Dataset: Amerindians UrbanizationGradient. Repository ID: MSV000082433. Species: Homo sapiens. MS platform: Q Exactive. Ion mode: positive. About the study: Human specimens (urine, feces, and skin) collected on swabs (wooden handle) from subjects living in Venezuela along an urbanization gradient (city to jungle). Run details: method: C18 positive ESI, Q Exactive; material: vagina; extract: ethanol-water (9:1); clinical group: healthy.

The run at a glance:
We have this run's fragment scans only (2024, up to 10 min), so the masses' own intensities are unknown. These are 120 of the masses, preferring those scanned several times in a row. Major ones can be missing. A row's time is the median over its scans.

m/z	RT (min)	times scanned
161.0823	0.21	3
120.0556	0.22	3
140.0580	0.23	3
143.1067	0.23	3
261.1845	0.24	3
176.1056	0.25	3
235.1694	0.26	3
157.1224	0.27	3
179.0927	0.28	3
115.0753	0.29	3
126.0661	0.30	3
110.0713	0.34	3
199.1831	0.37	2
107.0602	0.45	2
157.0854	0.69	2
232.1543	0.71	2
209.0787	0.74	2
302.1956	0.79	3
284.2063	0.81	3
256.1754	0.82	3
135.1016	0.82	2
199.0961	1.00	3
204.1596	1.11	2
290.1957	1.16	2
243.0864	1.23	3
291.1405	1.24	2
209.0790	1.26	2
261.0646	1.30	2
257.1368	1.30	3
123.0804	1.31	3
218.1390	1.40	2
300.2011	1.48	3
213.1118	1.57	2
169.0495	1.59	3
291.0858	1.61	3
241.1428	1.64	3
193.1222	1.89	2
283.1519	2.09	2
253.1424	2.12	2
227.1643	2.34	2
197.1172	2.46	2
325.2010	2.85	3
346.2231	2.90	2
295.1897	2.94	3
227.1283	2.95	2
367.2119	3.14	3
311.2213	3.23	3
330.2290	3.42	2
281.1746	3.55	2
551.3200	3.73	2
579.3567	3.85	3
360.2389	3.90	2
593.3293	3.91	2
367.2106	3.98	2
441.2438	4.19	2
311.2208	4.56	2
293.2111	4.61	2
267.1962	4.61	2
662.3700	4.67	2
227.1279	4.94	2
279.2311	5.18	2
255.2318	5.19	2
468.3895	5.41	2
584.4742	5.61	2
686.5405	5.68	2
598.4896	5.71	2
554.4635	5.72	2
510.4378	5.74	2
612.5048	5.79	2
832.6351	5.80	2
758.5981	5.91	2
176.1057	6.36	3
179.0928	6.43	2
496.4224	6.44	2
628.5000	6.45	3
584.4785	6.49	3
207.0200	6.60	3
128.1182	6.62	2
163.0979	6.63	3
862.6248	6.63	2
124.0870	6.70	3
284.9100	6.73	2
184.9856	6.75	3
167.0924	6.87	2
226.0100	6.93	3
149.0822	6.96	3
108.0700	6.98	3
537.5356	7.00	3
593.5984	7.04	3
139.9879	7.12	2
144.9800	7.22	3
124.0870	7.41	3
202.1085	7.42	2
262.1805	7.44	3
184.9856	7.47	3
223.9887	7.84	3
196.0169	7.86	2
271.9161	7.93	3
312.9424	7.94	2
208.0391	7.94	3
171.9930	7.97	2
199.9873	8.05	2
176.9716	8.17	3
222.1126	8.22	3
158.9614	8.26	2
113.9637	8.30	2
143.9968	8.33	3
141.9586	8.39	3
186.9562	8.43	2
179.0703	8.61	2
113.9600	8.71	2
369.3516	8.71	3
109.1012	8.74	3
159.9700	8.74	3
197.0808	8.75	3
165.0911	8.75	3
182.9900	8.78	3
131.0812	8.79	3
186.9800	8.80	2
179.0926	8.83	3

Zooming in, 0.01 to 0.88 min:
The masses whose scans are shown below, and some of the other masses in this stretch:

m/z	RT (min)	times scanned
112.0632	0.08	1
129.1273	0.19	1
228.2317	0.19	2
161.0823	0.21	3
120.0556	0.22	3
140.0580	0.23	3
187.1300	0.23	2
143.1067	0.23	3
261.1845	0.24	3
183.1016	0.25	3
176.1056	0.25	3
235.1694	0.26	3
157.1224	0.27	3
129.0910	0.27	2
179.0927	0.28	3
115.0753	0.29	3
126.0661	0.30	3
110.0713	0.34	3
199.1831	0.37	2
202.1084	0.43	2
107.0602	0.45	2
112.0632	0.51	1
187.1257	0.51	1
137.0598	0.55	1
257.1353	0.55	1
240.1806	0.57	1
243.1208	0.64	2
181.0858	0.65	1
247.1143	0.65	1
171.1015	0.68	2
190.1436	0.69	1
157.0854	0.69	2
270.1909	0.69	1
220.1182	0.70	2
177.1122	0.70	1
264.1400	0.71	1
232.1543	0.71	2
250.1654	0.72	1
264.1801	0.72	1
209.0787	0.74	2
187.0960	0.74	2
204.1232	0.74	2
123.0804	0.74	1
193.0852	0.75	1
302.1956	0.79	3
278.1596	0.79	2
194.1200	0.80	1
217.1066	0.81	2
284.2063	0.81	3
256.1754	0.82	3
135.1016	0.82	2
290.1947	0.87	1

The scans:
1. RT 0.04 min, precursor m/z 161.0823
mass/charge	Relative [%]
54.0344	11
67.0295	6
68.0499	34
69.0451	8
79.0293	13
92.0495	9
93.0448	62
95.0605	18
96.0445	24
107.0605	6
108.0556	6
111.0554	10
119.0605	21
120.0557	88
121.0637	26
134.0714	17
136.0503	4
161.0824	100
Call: The ion is C8H9N4+.
Peaks: 161.0824 = precursor; 134.0714 = C7H8N3+ loss of HCN; 121.0637 = C6H7N3+•; 120.0557 = C6H6N3+ loss of C2H3N; 119.0605 = C7H7N2+ loss of CH2N2; 108.0556 = C5H6N3+ loss of C3H3N; 107.0605 = C6H7N2+ loss of C2H2N2; 95.0605 = C5H7N2+ loss of C3H2N2; 93.0448 = C5H5N2+ loss of C3H4N2; 92.0495 = C6H6N+ loss of C2H3N3; 79.0293 = C4H3N2+ loss of C4H6N2; 69.0451 = C3H5N2+ loss of C5H4N2; 68.0499 = C4H6N+ loss of C4H3N3; 67.0295 = C3H3N2+ loss of C5H6N2; 54.0344 = C3H4N+ loss of C5H5N3

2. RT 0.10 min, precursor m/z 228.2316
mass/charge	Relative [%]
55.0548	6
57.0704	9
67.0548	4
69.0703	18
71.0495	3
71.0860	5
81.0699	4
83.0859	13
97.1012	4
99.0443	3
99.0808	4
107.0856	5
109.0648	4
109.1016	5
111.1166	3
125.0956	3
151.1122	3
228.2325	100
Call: The ion is C14H30NO+.
Peaks: 228.2325 = precursor; 111.1166 = C8H15+ loss of C6H15NO; 109.1016 = C8H13+; 107.0856 = C8H11+; 99.0808 = C6H11O+ loss of C8H19N; 97.1012 = C7H13+ loss of C7H17NO; 83.0859 = C6H11+ loss of C8H19NO; 81.0699 = C6H9+; 71.0860 = C5H11+ loss of C9H19NO; 71.0495 = C4H7O+ loss of C10H23N; 69.0703 = C5H9+ loss of C9H21NO; 67.0548 = C5H7+; 57.0704 = C4H9+ loss of C10H21NO; 55.0548 = C4H7+ loss of C10H23NO

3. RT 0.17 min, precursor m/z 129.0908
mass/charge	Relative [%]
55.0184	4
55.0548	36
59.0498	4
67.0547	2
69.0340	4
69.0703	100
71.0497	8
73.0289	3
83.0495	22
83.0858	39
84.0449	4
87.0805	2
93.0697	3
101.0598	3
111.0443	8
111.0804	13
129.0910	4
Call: C7H13O2+; most likely C7H12O2 as [M+H]+. No structure assigned.
Peaks: 129.0910 = precursor; 111.0804 = C7H11O+ loss of H2O; 83.0858 = C6H11+ loss of CH2O2; 83.0495 = C5H7O+ loss of C2H6O; 71.0497 = C4H7O+ loss of C3H6O; 69.0703 = C5H9+ loss of C2H4O2; 55.0548 = C4H7+ loss of C3H6O2

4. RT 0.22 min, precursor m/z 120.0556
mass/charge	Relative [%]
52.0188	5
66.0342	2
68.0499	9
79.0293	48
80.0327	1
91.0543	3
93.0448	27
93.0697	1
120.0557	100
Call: The ion is C6H6N3+.
Peaks: 120.0557 = precursor; 93.0448 = C5H5N2+ loss of HCN; 79.0293 = C4H3N2+ loss of C2H3N; 66.0342 = C4H4N+ loss of C2H2N2; 52.0188 = C3H2N+ loss of C3H4N2

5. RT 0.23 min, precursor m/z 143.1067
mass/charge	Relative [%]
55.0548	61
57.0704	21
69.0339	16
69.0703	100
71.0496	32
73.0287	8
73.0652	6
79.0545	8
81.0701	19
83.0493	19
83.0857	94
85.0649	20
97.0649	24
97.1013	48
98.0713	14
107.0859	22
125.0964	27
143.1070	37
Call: C8H15O2+; most likely C8H14O2 as [M+H]+. No structure assigned.
Ranked candidates for C8H14O2 [M+H]+: CCCC1CCCC(=O)O1, p=0.10; none of these, p=0.90
Peaks: 143.1070 = precursor; 107.0859 = C8H11+ loss of 2 H2O; 97.1013 = C7H13+ loss of CH2O2; 97.0649 = C6H9O+ loss of C2H6O; 85.0649 = C5H9O+ loss of C3H6O; 83.0857 = C6H11+ loss of C2H4O2; 83.0493 = C5H7O+ loss of C3H8O; 81.0701 = C6H9+ loss of C2H6O2; 79.0545 = C6H7+; 73.0652 = C4H9O+ loss of C4H6O; 73.0287 = C3H5O2+ loss of C5H10; 71.0496 = C4H7O+ loss of C4H8O; 69.0703 = C5H9+ loss of C3H6O2; 69.0339 = C4H5O+ loss of C4H10O; 57.0704 = C4H9+ loss of C4H6O2; 55.0548 = C4H7+ loss of C4H8O2

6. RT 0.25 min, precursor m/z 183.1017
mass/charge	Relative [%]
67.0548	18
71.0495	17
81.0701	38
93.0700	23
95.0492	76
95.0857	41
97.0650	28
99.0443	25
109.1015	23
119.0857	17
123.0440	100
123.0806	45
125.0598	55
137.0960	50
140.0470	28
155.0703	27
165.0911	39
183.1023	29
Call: C10H15O3+; most likely C10H14O3 as [M+H]+. No structure assigned.
Ranked candidates for C10H14O3 [M+H]+: Ramulosin, CC1CC2CCCC(O)=C2C(=O)O1, p=0.08; Xylariolide F, Cc1oc(=O)ccc1CCC(C)O, p=0.05; none of these, p=0.87
Peaks: 183.1023 = precursor; 165.0911 = C10H13O2+ loss of H2O; 155.0703 = C8H11O3+ loss of C2H4; 140.0470 = C7H8O3+•; 137.0960 = C9H13O+ loss of CH2O2; 125.0598 = C7H9O2+ loss of C3H6O; 123.0440 = C7H7O2+ loss of C3H8O; 119.0857 = C9H11+ loss of CH2O2 + H2O; 109.1015 = C8H13+ loss of C2H2O3; 99.0443 = C5H7O2+ loss of C5H8O; 97.0650 = C6H9O+ loss of C4H6O2; 95.0857 = C7H11+ loss of C3H4O3; 95.0492 = C6H7O+ loss of C4H8O2; 93.0700 = C7H9+ loss of C3H6O3; 81.0701 = C6H9+ loss of C4H6O3; 71.0495 = C4H7O+ loss of C6H8O2; 67.0548 = C5H7+ loss of C5H8O3

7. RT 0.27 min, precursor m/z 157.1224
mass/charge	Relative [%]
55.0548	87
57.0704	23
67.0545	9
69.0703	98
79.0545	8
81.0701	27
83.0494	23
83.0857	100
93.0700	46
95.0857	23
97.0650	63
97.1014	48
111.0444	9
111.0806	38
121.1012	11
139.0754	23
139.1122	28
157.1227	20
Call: C9H17O2+; most likely C9H16O2 as [M+H]+. No structure assigned. Likely class: Lactones.
Ranked candidates for C9H16O2 [M+H]+: Hept-trans-2-en-1-yl acetate, CCCCC=CCOC(C)=O, p=0.07; hex-2-en-1-yl propanoate, CCCC=CCOC(=O)CC, p=0.06; Delta-nonalactone, CCCCC1CCCC(=O)O1, p=0.04; Allyl hexanoate, C=CCOC(=O)CCCCC, p=0.03; none of these, p=0.80
Peaks: 157.1227 = precursor; 139.1122 = C9H15O+ loss of H2O; 111.0806 = C7H11O+ loss of C2H6O; 97.1014 = C7H13+ loss of C2H4O2; 97.0650 = C6H9O+ loss of C3H8O; 95.0857 = C7H11+ loss of C2H6O2; 93.0700 = C7H9+; 83.0857 = C6H11+ loss of C3H6O2; 83.0494 = C5H7O+ loss of C4H10O; 81.0701 = C6H9+ loss of C3H8O2; 79.0545 = C6H7+; 69.0703 = C5H9+ loss of C4H8O2; 67.0545 = C5H7+ loss of C4H10O2; 57.0704 = C4H9+ loss of C5H8O2; 55.0548 = C4H7+ loss of C5H10O2

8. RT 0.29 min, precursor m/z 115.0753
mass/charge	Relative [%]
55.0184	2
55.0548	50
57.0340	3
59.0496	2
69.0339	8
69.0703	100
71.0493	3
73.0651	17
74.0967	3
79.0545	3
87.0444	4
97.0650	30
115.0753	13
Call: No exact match. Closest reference: Mevalolactone, CC1(O)CCOC(=O)C1 ([M+H]+ 131.0703), shifted by -15.9949 (-O). Formula C6H10O2, [M+H]+. Likely change: one oxygen fewer (a deoxy form).
Peaks: 115.0753 = precursor; 97.0650 = C6H9O+ loss of H2O; 87.0444 = C4H7O2+ loss of C2H4; 79.0545 = C6H7+ loss of 2 H2O; 73.0651 = C4H9O+ loss of C2H2O; 71.0493 = C4H7O+ loss of C2H4O; 69.0703 = C5H9+ loss of CH2O2; 69.0339 = C4H5O+ loss of C2H6O; 59.0496 = C3H7O+ loss of C3H4O; 55.0548 = C4H7+ loss of C2H4O2

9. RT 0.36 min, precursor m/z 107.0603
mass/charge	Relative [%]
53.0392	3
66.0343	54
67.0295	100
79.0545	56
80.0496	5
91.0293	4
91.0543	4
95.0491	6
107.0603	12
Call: The ion is C6H7N2+.
Peaks: 107.0603 = precursor; 91.0293 = C5H3N2+ loss of CH4; 80.0496 = C5H6N+ loss of HCN; 67.0295 = C3H3N2+ loss of C3H4; 66.0343 = C4H4N+ loss of C2H3N

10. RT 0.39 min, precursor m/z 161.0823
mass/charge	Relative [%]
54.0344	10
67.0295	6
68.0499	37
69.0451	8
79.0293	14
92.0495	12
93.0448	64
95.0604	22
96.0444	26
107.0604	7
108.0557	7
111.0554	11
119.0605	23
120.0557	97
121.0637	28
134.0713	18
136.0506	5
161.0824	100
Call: The ion is C8H9N4+.
Peaks: 161.0824 = precursor; 134.0713 = C7H8N3+ loss of HCN; 121.0637 = C6H7N3+•; 120.0557 = C6H6N3+ loss of C2H3N; 119.0605 = C7H7N2+ loss of CH2N2; 108.0557 = C5H6N3+ loss of C3H3N; 107.0604 = C6H7N2+ loss of C2H2N2; 95.0604 = C5H7N2+ loss of C3H2N2; 93.0448 = C5H5N2+ loss of C3H4N2; 92.0495 = C6H6N+ loss of C2H3N3; 79.0293 = C4H3N2+ loss of C4H6N2; 69.0451 = C3H5N2+ loss of C5H4N2; 68.0499 = C4H6N+ loss of C4H3N3; 67.0295 = C3H3N2+ loss of C5H6N2; 54.0344 = C3H4N+ loss of C5H5N3

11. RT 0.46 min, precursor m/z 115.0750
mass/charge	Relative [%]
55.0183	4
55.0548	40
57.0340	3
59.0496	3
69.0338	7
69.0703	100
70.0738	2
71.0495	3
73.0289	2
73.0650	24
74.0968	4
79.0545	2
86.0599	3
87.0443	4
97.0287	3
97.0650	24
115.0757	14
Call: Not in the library, but it fragments like Mevalolactone (CC1(O)CCOC(=O)C1) offset by -15.9949 = -O. Formula C6H10O2, [M+H]+. Likely change: one oxygen fewer (a deoxy form).
Peaks: 115.0757 = precursor; 97.0650 = C6H9O+ loss of H2O; 87.0443 = C4H7O2+ loss of C2H4; 79.0545 = C6H7+ loss of 2 H2O; 73.0650 = C4H9O+ loss of C2H2O; 71.0495 = C4H7O+ loss of C2H4O; 69.0703 = C5H9+ loss of CH2O2; 69.0338 = C4H5O+ loss of C2H6O; 59.0496 = C3H7O+ loss of C3H4O; 55.0548 = C4H7+ loss of C2H4O2

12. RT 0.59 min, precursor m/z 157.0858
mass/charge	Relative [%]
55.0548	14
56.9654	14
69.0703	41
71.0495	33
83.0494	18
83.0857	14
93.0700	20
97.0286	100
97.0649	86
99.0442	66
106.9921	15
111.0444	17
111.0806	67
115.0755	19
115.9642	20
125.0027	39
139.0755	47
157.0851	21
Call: The ion is C8H13O3+.
Peaks: 157.0851 = precursor; 139.0755 = C8H11O2+ loss of H2O; 115.0755 = C6H11O2+ loss of C2H2O; 111.0806 = C7H11O+ loss of CH2O2; 111.0444 = C6H7O2+ loss of C2H6O; 99.0442 = C5H7O2+ loss of C3H6O; 97.0649 = C6H9O+ loss of C2H4O2; 97.0286 = C5H5O2+ loss of C3H8O; 93.0700 = C7H9+ loss of CH2O2 + H2O; 83.0857 = C6H11+ loss of C2H2O3; 83.0494 = C5H7O+ loss of C3H6O2; 71.0495 = C4H7O+ loss of C4H6O2; 69.0703 = C5H9+ loss of C3H4O3; 55.0548 = C4H7+ loss of C4H6O3

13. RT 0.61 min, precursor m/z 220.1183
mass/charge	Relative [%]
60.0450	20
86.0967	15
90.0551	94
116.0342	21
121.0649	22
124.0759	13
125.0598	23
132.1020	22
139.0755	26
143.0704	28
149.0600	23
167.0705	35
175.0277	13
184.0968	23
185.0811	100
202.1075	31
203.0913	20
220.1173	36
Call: C9H18NO5+; most likely C9H17NO5 as [M+H]+. No structure assigned.
Peaks: 220.1173 = precursor; 203.0913 = C9H15O5+ loss of NH3; 202.1075 = C9H16NO4+ loss of H2O; 185.0811 = C9H13O4+ loss of H2O + NH3; 184.0968 = C9H14NO3+ loss of 2 H2O; 167.0705 = C9H11O3+ loss of 2 H2O + NH3; 149.0600 = C9H9O2+; 143.0704 = C7H11O3+ loss of C2H7NO2; 139.0755 = C8H11O2+; 132.1020 = C6H14NO2+ loss of C3H4O3; 125.0598 = C7H9O2+; 124.0759 = C7H10NO+; 121.0649 = C8H9O+; 116.0342 = C4H6NO3+ loss of C5H12O2; 90.0551 = C3H8NO2+ loss of C6H10O3; 86.0967 = C5H12N+ loss of C4H6O5; 60.0450 = C2H6NO+ loss of C7H12O4

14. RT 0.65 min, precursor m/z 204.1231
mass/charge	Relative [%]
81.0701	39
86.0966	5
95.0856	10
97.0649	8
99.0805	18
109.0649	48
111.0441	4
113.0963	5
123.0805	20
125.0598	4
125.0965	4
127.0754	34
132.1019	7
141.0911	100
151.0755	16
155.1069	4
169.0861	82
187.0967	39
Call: The ion is C9H18NO4+.
Peaks: 187.0967 = C9H15O4+ loss of NH3; 169.0861 = C9H13O3+ loss of H2O + NH3; 151.0755 = C9H11O2+ loss of 2 H2O + NH3; 141.0911 = C8H13O2+ loss of CH5NO2; 127.0754 = C7H11O2+ loss of C2H7NO2; 125.0598 = C7H9O2+; 113.0963 = C7H13O+ loss of C2H5NO3; 111.0441 = C6H7O2+; 109.0649 = C7H9O+; 99.0805 = C6H11O+ loss of C3H7NO3; 97.0649 = C6H9O+ loss of C3H9NO3; 95.0856 = C7H11+ loss of C2H7NO4; 81.0701 = C6H9+ loss of C3H9NO4

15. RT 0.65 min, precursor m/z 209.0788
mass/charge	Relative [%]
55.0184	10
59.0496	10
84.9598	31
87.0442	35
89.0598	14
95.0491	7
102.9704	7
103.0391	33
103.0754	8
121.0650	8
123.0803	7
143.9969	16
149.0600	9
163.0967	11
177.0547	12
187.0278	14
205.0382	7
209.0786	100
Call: C9H14NaO4+; most likely C9H14O4 as [M+Na]+. No structure assigned. This ion alone may not settle the call.
Peaks: 209.0786 = precursor; 149.0600 = C9H9O2+; 121.0650 = C8H9O+; 103.0754 = C5H11O2+ loss of C4H3NaO2; 103.0391 = C4H7O3+ loss of C5H7NaO; 95.0491 = C6H7O+ loss of C3H7NaO3; 89.0598 = C4H9O2+ loss of C5H5NaO2; 87.0442 = C4H7O2+ loss of C5H7NaO2; 59.0496 = C3H7O+ loss of C6H7NaO3; 55.0184 = C3H3O+ loss of C6H11NaO3

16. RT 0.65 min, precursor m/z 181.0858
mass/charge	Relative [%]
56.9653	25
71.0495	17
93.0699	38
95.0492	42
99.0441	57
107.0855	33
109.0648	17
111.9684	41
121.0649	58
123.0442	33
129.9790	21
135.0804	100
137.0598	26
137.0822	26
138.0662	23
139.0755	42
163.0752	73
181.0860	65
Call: The ion is C10H13O3+.
Peaks: 181.0860 = precursor; 163.0752 = C10H11O2+ loss of H2O; 139.0755 = C8H11O2+ loss of C2H2O; 137.0598 = C8H9O2+ loss of C2H4O; 135.0804 = C9H11O+ loss of CH2O2; 123.0442 = C7H7O2+ loss of C3H6O; 121.0649 = C8H9O+ loss of C2H4O2; 109.0648 = C7H9O+ loss of C3H4O2; 107.0855 = C8H11+ loss of C2H2O3; 99.0441 = C5H7O2+ loss of C5H6O; 95.0492 = C6H7O+ loss of C4H6O2; 93.0699 = C7H9+ loss of C3H4O3; 71.0495 = C4H7O+ loss of C6H6O2

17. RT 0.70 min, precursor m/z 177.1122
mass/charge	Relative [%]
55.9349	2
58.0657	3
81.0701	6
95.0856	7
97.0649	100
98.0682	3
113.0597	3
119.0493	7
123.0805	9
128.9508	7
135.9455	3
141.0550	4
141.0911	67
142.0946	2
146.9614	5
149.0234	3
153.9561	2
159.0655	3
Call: C8H17O4+; most likely C8H16O4 as [M+H]+. No structure assigned.
Ranked candidates for C8H16O4 [M+H]+: CC(O)C1(O)CCC(O)OC1C (in silico), p=0.18; 2,3-Dihydropyrenophorolic acid, CC(O)CCC(O)CCC(=O)O, p=0.04; none of these, p=0.78
Peaks: 141.0911 = C8H13O2+ loss of 2 H2O; 97.0649 = C6H9O+; 95.0856 = C7H11+; 81.0701 = C6H9+

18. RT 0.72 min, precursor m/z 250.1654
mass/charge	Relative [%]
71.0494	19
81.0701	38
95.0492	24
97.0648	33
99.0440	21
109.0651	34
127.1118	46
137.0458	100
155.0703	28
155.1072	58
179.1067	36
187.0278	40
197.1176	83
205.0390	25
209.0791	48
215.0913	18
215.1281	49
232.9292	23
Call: C11H24NO5+; most likely C11H20O5 as [M+NH4]+. No structure assigned.
Peaks: 215.1281 = C11H19O4+ loss of H2O + NH3; 197.1176 = C11H17O3+ loss of 2 H2O + NH3; 179.1067 = C11H15O2+; 155.1072 = C9H15O2+; 155.0703 = C8H11O3+; 127.1118 = C8H15O+ loss of C3H9NO4; 109.0651 = C7H9O+; 99.0440 = C5H7O2+; 97.0648 = C6H9O+; 95.0492 = C6H7O+; 81.0701 = C6H9+; 71.0494 = C4H7O+ loss of C7H17NO4

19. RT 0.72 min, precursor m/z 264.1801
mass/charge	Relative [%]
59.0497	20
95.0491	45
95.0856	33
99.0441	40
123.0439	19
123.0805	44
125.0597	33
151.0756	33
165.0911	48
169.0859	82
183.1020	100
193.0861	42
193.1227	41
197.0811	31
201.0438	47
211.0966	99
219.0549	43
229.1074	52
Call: Ion formula probably C12H26NO5+. This ion alone may not settle the call.
Peaks: 193.1227 = C12H17O2+; 183.1020 = C10H15O3+; 169.0859 = C9H13O3+; 165.0911 = C10H13O2+; 151.0756 = C9H11O2+; 125.0597 = C7H9O2+; 123.0439 = C7H7O2+; 99.0441 = C5H7O2+; 95.0856 = C7H11+; 95.0491 = C6H7O+; 59.0497 = C3H7O+

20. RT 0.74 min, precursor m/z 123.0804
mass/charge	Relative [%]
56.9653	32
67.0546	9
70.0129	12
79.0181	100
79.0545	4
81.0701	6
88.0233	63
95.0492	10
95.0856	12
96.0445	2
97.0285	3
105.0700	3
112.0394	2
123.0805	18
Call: C8H11O+; most likely C8H10O as [M+H]+. No structure assigned.
Peaks: 95.0856 = C7H11+ loss of CO; 95.0492 = C6H7O+ loss of C2H4; 81.0701 = C6H9+ loss of C2H2O; 79.0545 = C6H7+ loss of C2H4O; 79.0181 = C5H3O+ loss of C3H8; 67.0546 = C5H7+ loss of C3H4O

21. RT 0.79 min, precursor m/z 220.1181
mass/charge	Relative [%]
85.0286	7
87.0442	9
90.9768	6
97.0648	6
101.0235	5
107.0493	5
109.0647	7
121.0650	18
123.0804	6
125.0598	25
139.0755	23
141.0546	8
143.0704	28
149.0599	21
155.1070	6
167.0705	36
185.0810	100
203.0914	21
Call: The ion is C9H18NO5+.
Peaks: 203.0914 = C9H15O5+ loss of NH3; 185.0810 = C9H13O4+ loss of H2O + NH3; 167.0705 = C9H11O3+ loss of 2 H2O + NH3; 149.0599 = C9H9O2+; 143.0704 = C7H11O3+ loss of C2H7NO2; 141.0546 = C7H9O3+; 139.0755 = C8H11O2+; 125.0598 = C7H9O2+; 121.0650 = C8H9O+; 109.0647 = C7H9O+; 107.0493 = C7H7O+; 101.0235 = C4H5O3+ loss of C5H13NO2; 97.0648 = C6H9O+ loss of C3H9NO4; 87.0442 = C4H7O2+ loss of C5H11NO3; 85.0286 = C4H5O2+ loss of C5H13NO3

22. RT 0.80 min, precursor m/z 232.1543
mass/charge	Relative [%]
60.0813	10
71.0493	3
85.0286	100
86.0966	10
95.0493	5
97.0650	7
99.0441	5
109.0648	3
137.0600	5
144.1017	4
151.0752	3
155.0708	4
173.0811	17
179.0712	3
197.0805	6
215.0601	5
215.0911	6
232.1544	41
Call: Fragments are those of a acylcarnitine. Mass fits CAR 4:0, C11H21NO4, as [M+H]+.
Peaks: 232.1544 = precursor; 173.0811 = C8H13O4+ loss of C3H9N; 155.0708 = C8H11O3+; 137.0600 = C8H9O2+; 99.0441 = C5H7O2+ loss of C6H15NO2; 97.0650 = C6H9O+ loss of C5H13NO3; 95.0493 = C6H7O+; 86.0966 = C5H12N+ loss of C6H10O4; 85.0286 = C4H5O2+ loss of C7H17NO2; 60.0813 = C3H10N+ loss of C8H12O4

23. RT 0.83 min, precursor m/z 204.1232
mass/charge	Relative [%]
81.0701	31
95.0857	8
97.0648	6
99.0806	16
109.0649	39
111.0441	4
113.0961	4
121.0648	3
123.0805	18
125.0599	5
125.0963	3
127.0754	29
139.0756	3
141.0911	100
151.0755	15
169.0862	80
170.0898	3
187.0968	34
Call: Appears at about the same time as scan 15, and together they fit one molecule, C9H14O4, as [M+Na]+ there and [M+NH4]+ here. The ion is then C9H18NO4+.
Peaks: 187.0968 = C9H15O4+ loss of NH3; 169.0862 = C9H13O3+ loss of H2O + NH3; 151.0755 = C9H11O2+ loss of 2 H2O + NH3; 141.0911 = C8H13O2+ loss of CH5NO2; 127.0754 = C7H11O2+ loss of C2H7NO2; 125.0599 = C7H9O2+; 111.0441 = C6H7O2+; 81.0701 = C6H9+ loss of C3H9NO4

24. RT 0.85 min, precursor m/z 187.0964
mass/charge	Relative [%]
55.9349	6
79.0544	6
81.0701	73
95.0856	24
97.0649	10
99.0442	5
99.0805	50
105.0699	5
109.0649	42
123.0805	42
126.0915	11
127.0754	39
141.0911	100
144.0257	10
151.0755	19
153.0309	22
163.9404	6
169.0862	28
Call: Appears at about the same time as scan 15, and together they fit one molecule, C9H14O4, as [M+Na]+ there and [M+H]+ here. The ion is then C9H15O4+.
Peaks: 169.0862 = C9H13O3+ loss of H2O; 151.0755 = C9H11O2+ loss of 2 H2O; 141.0911 = C8H13O2+ loss of CH2O2; 127.0754 = C7H11O2+ loss of C2H4O2; 109.0649 = C7H9O+ loss of C2H6O3; 105.0699 = C8H9+; 99.0805 = C6H11O+ loss of C3H4O3; 99.0442 = C5H7O2+ loss of C4H8O2; 97.0649 = C6H9O+ loss of C3H6O3; 95.0856 = C7H11+ loss of C2H4O4; 81.0701 = C6H9+ loss of C3H6O4; 79.0544 = C6H7+ loss of C3H8O4

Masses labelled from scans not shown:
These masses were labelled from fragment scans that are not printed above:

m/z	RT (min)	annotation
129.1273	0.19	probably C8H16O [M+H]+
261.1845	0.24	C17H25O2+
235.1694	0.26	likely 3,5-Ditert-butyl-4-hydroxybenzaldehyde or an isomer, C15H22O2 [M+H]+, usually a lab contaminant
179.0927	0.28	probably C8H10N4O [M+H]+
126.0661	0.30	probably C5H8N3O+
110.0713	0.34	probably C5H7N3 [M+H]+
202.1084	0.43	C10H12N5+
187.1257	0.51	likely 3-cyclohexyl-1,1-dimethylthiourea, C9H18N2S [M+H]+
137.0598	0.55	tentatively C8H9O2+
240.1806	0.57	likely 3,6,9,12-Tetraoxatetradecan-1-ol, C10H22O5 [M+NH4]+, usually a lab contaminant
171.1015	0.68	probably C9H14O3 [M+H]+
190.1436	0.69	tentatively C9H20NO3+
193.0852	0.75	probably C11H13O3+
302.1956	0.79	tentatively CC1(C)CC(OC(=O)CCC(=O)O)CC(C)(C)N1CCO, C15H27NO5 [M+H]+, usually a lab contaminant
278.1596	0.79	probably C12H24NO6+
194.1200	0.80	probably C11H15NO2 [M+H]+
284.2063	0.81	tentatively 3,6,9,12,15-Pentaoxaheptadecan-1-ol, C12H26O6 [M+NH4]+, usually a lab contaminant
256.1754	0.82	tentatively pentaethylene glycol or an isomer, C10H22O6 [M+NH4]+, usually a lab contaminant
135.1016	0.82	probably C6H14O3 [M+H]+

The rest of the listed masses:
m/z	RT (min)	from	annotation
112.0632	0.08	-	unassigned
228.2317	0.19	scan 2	C14H30NO+
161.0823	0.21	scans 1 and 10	C8H9N4+
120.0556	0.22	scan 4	C6H6N3+
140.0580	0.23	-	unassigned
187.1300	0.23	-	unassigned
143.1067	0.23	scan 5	probably C8H14O2 [M+H]+
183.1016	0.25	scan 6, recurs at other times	probably C10H14O3 [M+H]+ (perhaps background, or a peak's tail)
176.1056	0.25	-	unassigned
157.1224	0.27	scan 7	probably C9H16O2 [M+H]+
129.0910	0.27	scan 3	probably C7H12O2 [M+H]+
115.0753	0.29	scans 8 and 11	probably C6H10O2 [M+H]+
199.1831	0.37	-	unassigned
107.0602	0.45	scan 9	C6H7N2+
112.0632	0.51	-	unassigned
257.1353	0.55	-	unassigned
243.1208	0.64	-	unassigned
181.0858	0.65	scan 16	C10H13O3+
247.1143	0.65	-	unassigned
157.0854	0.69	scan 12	C8H13O3+
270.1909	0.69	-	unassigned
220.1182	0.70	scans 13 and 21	probably C9H17NO5 [M+H]+
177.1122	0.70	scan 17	probably C8H16O4 [M+H]+
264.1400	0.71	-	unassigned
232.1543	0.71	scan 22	CAR 4:0, C11H21NO4 [M+H]+
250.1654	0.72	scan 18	probably C11H20O5 [M+NH4]+
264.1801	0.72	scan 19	tentatively C12H26NO5+
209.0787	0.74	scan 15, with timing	probably [M+Na]+ of the molecule that gives 187.0960 (C9H14O4)
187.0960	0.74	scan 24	probably C9H14O4 [M+H]+
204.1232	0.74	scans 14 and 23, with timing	probably [M+NH4]+ of the molecule that gives 187.0960 (C9H14O4)
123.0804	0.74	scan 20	probably C8H10O [M+H]+
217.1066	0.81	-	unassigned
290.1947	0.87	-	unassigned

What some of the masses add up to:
- At 0.74 min, 3 masses probably come from one molecule, C9H14O4: 187.0960 [M+H]+, 209.0787 [M+Na]+ and 204.1232 [M+NH4]+.